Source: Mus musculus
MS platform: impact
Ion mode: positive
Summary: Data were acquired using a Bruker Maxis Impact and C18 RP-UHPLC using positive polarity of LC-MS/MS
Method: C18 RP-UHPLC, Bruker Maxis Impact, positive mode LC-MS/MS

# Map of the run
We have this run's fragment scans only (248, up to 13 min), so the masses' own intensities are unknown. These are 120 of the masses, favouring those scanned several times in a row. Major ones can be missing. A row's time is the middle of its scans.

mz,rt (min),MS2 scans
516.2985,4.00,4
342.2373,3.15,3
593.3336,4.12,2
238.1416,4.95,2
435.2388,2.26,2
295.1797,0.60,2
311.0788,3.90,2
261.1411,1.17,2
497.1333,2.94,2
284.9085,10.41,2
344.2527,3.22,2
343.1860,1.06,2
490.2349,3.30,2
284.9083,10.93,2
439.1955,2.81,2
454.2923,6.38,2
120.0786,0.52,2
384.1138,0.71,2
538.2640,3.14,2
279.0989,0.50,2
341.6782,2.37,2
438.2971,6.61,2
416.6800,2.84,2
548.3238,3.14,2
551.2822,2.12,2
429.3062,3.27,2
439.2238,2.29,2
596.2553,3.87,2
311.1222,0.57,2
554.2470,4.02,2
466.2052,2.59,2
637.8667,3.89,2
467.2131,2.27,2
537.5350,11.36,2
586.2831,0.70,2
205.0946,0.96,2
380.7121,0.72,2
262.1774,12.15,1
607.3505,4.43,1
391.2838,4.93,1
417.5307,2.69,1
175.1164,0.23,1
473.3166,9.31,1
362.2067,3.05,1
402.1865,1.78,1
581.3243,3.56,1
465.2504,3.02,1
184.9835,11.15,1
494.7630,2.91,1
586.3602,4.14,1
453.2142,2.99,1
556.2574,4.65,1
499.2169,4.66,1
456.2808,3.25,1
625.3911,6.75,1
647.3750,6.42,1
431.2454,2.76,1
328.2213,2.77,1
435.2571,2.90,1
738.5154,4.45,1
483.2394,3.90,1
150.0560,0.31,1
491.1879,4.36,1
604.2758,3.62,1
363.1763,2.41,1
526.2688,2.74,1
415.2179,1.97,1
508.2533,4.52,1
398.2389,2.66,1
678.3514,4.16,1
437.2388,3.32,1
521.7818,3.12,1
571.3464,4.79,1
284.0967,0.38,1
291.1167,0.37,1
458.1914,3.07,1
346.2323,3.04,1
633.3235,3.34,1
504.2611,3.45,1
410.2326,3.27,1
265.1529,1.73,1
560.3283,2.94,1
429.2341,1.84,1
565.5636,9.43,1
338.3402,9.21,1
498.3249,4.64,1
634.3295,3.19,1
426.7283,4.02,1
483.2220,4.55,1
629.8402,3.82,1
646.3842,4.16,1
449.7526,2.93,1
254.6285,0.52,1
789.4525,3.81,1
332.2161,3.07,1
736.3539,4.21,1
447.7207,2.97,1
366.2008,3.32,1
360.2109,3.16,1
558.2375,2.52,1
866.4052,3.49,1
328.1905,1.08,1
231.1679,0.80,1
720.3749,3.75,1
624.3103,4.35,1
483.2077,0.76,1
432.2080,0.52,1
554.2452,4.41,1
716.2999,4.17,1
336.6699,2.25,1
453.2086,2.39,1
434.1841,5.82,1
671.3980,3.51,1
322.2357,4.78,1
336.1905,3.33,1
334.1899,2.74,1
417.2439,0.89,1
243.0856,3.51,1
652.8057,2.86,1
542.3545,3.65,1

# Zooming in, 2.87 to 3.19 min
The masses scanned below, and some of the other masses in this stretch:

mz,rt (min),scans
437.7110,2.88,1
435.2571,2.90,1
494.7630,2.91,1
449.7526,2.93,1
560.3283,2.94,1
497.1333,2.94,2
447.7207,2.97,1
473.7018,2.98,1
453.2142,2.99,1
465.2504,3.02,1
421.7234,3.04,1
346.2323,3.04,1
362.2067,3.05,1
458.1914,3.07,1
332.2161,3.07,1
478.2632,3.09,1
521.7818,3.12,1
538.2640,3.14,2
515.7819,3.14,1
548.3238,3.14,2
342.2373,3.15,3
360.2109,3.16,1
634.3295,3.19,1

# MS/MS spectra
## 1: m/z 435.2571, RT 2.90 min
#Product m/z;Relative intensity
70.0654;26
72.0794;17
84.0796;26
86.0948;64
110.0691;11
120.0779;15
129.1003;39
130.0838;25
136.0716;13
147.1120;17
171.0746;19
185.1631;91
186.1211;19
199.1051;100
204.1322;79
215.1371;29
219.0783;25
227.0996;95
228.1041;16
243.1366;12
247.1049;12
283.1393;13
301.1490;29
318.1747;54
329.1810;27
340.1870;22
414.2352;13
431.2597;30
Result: Small ions: 86.0948 C5H12N+, 84.0796 C5H10N+, 72.0794 C4H10N+, 70.0654 C4H8N+. Often a marker: 86.0948 (leucine or isoleucine immonium), 84.0796 (lysine or pipecolate immonium), 70.0654 (proline immonium); isomers are possible.

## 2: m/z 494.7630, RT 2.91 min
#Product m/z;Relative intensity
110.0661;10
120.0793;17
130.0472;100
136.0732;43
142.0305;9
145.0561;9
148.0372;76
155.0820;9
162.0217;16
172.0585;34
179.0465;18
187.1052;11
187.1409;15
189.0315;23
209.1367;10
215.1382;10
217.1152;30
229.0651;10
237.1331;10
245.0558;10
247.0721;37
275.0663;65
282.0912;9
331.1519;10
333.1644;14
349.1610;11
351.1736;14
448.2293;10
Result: Not annotated.

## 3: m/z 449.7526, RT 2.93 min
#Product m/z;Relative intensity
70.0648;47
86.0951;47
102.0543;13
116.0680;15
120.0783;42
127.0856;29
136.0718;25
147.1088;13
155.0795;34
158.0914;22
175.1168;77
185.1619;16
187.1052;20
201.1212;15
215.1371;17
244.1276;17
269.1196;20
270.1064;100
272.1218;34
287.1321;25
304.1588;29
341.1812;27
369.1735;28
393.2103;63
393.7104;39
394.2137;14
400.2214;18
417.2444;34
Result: Small ions: 116.0680 C5H10NO2+, 102.0543 C4H8NO2+, 86.0951 C5H12N+, 70.0648 C4H8N+. Often a marker: 86.0951 (leucine or isoleucine immonium), 70.0648 (proline immonium); isomers are possible.

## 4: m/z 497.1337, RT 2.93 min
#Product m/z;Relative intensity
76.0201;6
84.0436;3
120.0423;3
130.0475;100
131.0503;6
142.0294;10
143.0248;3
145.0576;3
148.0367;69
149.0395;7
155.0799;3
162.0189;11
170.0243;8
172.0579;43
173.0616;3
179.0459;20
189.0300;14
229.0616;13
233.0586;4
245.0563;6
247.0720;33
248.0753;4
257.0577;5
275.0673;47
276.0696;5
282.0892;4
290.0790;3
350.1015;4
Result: C20H25N4O9S+; most likely C20H24N4O9S as [M+H]+. No structure assigned. Likely class: Carboxylic acids and derivatives.
Possible structures for C20H24N4O9S [M+H]+ (probability): CC(=O)NC(CCC(=O)NC(CSC(=O)c1ccccc1NC=O)C(=O)NCC(=O)O)C(=O)O (in silico) 0.10 | none of these 0.90

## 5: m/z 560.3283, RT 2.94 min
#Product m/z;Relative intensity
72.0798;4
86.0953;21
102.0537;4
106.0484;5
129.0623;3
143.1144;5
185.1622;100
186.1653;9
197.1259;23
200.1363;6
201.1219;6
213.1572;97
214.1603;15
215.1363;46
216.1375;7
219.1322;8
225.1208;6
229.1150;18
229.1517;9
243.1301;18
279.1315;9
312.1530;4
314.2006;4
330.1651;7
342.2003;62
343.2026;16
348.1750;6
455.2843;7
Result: Tentatively CCC(C)C(NC(=O)C(NC(=O)C(CC(C)C)NC(=O)C(N)CCC(=O)O)C(C)C)C(=O)NC(CO)C(=O)O or a related isomer (C25H45N5O9, [M+H]+).

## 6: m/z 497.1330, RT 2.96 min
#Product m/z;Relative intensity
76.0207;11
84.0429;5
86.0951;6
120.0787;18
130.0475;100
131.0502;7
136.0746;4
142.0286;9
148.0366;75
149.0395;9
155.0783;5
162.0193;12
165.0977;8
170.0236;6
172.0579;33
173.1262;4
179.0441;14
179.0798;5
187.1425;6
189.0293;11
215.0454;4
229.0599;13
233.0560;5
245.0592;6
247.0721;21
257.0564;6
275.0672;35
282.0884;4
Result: C20H25N4O9S+; most likely C20H24N4O9S as [M+H]+. No structure assigned. Likely class: Carboxylic acids and derivatives.
Possible structures for C20H24N4O9S [M+H]+ (probability): CC(=O)NC(CCC(=O)NC(CSC(=O)c1ccccc1NC=O)C(=O)NCC(=O)O)C(=O)O (in silico) 0.10 | none of these 0.90

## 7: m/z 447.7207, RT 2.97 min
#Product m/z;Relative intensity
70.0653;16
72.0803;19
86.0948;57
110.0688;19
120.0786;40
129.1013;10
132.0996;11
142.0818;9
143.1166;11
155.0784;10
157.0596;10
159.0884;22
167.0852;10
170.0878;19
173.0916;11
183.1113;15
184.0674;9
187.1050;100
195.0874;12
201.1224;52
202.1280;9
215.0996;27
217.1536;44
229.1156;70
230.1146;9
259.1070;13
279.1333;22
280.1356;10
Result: Small ions: 86.0948 C5H12N+, 72.0803 C4H10N+, 70.0653 C4H8N+. Often a marker: 86.0948 (leucine or isoleucine immonium), 70.0653 (proline immonium); isomers are possible.

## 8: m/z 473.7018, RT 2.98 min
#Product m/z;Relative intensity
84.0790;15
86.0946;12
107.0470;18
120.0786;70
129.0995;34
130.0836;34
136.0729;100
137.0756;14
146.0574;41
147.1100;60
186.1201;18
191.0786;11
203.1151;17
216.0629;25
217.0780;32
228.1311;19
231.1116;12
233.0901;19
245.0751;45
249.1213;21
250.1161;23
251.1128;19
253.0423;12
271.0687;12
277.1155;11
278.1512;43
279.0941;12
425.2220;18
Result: Small ions: 147.1100 C6H15N2O2+, 86.0946 C5H12N+, 84.0790 C5H10N+.

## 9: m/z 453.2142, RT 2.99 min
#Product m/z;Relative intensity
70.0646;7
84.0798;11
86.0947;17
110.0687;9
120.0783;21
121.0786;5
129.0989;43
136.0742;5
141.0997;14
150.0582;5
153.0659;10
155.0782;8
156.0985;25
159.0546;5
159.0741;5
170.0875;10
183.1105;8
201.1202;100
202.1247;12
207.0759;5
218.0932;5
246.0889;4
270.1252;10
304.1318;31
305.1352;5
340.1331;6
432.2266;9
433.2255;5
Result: Small ions: 86.0947 C5H12N+, 84.0798 C5H10N+, 70.0646 C4H8N+. Often a marker: 86.0947 (leucine or isoleucine immonium); isomers are possible.

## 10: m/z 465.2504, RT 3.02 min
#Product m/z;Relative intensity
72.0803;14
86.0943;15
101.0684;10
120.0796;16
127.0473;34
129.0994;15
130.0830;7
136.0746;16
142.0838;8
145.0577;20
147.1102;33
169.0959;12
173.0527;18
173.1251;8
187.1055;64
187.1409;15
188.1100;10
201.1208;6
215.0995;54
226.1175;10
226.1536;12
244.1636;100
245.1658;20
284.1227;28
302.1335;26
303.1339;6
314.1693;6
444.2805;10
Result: Small ions: 145.0577 C5H9N2O3+, 101.0684 C4H9N2O+, 86.0943 C5H12N+, 72.0803 C4H10N+. Often a marker: 86.0943 (leucine or isoleucine immonium); isomers are possible.

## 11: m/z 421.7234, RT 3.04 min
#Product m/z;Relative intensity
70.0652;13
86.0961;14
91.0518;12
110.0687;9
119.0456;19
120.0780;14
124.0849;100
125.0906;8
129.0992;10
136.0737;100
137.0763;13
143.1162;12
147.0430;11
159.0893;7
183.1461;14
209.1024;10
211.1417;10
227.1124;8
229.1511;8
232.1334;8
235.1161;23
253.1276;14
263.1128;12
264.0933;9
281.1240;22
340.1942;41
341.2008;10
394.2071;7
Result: Small ions: 86.0961 C5H12N+, 70.0652 C4H8N+.

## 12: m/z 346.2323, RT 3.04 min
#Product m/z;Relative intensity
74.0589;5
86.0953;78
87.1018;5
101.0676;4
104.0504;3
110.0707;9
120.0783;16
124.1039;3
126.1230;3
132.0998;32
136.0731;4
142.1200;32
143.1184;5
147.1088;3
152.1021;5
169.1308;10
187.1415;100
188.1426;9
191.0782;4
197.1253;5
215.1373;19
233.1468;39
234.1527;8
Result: C16H32N3O5+; most likely C16H31N3O5 as [M+H]+. No structure assigned. Likely class: Polypeptides. This scan alone may not settle the call.

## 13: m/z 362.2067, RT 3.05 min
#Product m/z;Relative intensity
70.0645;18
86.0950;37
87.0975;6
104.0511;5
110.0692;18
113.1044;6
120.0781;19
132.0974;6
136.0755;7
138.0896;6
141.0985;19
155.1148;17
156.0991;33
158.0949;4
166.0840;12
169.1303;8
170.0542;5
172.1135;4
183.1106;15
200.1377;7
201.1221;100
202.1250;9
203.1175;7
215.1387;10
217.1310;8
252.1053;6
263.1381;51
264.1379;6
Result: Ion formula probably C19H28N3O4+.
Possible structures for C19H27N3O4 [M+H]+ (probability): Val-Pro-Phe, CC(C)C(N)C(=O)N1CCCC1C(=O)NC(Cc1ccccc1)C(=O)O 0.12 | none of these 0.88

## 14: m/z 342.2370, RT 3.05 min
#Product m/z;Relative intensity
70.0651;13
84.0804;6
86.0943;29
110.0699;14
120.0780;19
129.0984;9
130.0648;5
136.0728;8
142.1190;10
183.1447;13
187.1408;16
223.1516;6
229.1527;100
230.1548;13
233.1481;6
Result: Tentatively Leu-Pro-Ile, CCC(C)C(NC(=O)C1CCCN1C(=O)C(N)CC(C)C)C(=O)O or a related isomer (C17H31N3O4, [M+H]+).

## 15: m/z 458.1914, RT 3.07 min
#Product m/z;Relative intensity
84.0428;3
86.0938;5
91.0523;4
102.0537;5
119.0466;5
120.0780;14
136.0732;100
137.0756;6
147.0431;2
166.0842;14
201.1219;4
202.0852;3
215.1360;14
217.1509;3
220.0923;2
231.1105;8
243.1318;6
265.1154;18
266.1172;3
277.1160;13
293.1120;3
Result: Tentatively Tyr-Glu-Phe, NC(Cc1ccc(O)cc1)C(=O)NC(CCC(=O)O)C(=O)NC(Cc1ccccc1)C(=O)O or a related isomer (C23H27N3O7, [M+H]+).

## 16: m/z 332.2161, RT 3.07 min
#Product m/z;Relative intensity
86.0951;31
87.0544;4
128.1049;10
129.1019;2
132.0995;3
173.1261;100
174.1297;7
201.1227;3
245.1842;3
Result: C15H30N3O5+; most likely C15H29N3O5 as [M+H]+. No structure assigned. Likely class: Carboxylic acids and derivatives.
Possible structures for C15H29N3O5 [M+H]+ (probability): Ser-Ile-Ile, CCC(C)C(NC(=O)C(NC(=O)C(N)CO)C(C)CC)C(=O)O 0.16 | Ser-Ile-Leu, CCC(C)C(NC(=O)C(N)CO)C(=O)NC(CC(C)C)C(=O)O 0.10 | Ser-Leu-Leu, CC(C)CC(NC(=O)C(CC(C)C)NC(=O)C(N)CO)C(=O)O 0.04 | Ser-Leu-Ile, CCC(C)C(NC(=O)C(CC(C)C)NC(=O)C(N)CO)C(=O)O 0.04 | none of these 0.66

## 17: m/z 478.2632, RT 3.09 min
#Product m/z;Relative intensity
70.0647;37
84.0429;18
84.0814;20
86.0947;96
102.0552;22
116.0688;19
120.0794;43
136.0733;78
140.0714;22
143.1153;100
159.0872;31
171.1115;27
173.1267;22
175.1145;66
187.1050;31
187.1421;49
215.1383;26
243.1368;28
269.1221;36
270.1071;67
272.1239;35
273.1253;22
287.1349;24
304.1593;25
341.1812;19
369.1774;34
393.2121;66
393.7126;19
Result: C23H36N5O6+; most likely C23H35N5O6 as [M+H]+. No structure assigned. This scan alone may not settle the call.
Possible structures for C23H35N5O6 [M+H]+ (probability): CC(C)CC(NC(=O)C(CCC(N)=O)NC(=O)C(C)NC(=O)C(N)Cc1ccccc1)C(=O)O (in silico) 0.11 | none of these 0.89

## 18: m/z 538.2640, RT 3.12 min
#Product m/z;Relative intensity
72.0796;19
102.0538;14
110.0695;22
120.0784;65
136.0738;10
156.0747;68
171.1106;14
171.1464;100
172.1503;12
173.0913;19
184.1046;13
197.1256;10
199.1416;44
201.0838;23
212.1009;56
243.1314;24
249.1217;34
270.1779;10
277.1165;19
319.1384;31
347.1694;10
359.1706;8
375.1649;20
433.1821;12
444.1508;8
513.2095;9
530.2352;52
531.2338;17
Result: Small ions: 102.0538 C4H8NO2+, 72.0796 C4H10N+.

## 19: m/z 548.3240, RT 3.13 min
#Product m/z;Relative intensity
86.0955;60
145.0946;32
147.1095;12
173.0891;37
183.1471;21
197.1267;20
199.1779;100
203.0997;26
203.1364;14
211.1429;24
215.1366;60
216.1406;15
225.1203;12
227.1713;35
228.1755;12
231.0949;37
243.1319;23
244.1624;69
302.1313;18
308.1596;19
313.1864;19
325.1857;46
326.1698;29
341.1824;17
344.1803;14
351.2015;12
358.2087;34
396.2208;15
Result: Ion formula probably C24H46N5O9+. Another ion of the same compound would help confirm this.

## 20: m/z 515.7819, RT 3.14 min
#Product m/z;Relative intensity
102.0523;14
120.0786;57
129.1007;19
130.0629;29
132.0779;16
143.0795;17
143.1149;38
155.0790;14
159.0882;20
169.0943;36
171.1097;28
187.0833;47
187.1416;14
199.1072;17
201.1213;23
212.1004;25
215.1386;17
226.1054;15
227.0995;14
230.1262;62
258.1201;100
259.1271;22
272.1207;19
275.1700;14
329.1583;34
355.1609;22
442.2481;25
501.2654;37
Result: Small ions: 102.0523 C4H8NO2+.

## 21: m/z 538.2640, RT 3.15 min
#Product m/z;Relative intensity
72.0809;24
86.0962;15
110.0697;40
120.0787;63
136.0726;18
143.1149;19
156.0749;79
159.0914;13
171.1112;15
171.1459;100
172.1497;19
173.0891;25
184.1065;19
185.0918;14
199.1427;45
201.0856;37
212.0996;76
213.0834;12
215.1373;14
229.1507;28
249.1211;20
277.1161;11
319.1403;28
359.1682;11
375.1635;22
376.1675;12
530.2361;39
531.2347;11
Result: Small ions: 86.0962 C5H12N+, 72.0809 C4H10N+.

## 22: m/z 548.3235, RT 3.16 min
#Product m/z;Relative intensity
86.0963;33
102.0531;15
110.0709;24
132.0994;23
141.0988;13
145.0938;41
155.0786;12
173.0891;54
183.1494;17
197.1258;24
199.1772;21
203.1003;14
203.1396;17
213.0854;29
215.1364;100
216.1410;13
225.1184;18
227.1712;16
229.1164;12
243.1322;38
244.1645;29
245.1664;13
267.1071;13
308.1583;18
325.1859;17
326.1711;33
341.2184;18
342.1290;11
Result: Ion formula probably C24H46N5O9+. Another ion of the same compound would help confirm this.

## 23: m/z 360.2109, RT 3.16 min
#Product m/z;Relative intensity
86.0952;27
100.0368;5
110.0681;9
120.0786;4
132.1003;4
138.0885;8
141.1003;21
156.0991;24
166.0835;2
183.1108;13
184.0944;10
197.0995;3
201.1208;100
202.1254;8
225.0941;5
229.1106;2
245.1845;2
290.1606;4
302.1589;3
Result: C16H30N3O6+; most likely C16H29N3O6 as [M+H]+. No structure assigned. Likely class: Polypeptides.
Possible structures for C16H29N3O6 [M+H]+ (probability): Asp-Ile-Ile, CCC(C)C(NC(=O)C(NC(=O)C(N)CC(=O)O)C(C)CC)C(=O)O 0.11 | Asp-Leu-Ile, CCC(C)C(NC(=O)C(CC(C)C)NC(=O)C(N)CC(=O)O)C(=O)O 0.08 | Asp-Leu-Leu, CC(C)CC(NC(=O)C(CC(C)C)NC(=O)C(N)CC(=O)O)C(=O)O 0.07 | Asp-Ile-Leu, CCC(C)C(NC(=O)C(N)CC(=O)O)C(=O)NC(CC(C)C)C(=O)O 0.07 | none of these 0.67

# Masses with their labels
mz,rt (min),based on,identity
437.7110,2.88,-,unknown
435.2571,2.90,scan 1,unknown
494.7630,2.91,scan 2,unknown
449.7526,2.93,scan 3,unknown
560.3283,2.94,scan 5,"tentatively CCC(C)C(NC(=O)C(NC(=O)C(CC(C)C)NC(=O)C(N)CCC(=O)O)C(C)C)C(=O)NC(CO)C(=O)O or an isomer, C25H45N5O9 [M+H]+"
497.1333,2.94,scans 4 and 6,probably C20H24N4O9S [M+H]+
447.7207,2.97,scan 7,unknown
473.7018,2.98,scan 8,unknown
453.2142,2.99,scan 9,unknown
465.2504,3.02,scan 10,unknown
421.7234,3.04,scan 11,unknown
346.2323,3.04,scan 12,probably C16H31N3O5 [M+H]+
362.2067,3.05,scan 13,tentatively C19H28N3O4+
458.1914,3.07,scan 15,"tentatively Tyr-Glu-Phe or an isomer, C23H27N3O7 [M+H]+"
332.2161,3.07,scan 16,probably C15H29N3O5 [M+H]+
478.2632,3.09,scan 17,probably C23H35N5O6 [M+H]+
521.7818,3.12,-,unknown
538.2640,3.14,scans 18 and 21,unknown
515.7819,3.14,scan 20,unknown
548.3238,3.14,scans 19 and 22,tentatively C24H46N5O9+
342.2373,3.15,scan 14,"tentatively Leu-Pro-Ile or an isomer, C17H31N3O4 [M+H]+"
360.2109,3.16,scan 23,probably C16H29N3O6 [M+H]+
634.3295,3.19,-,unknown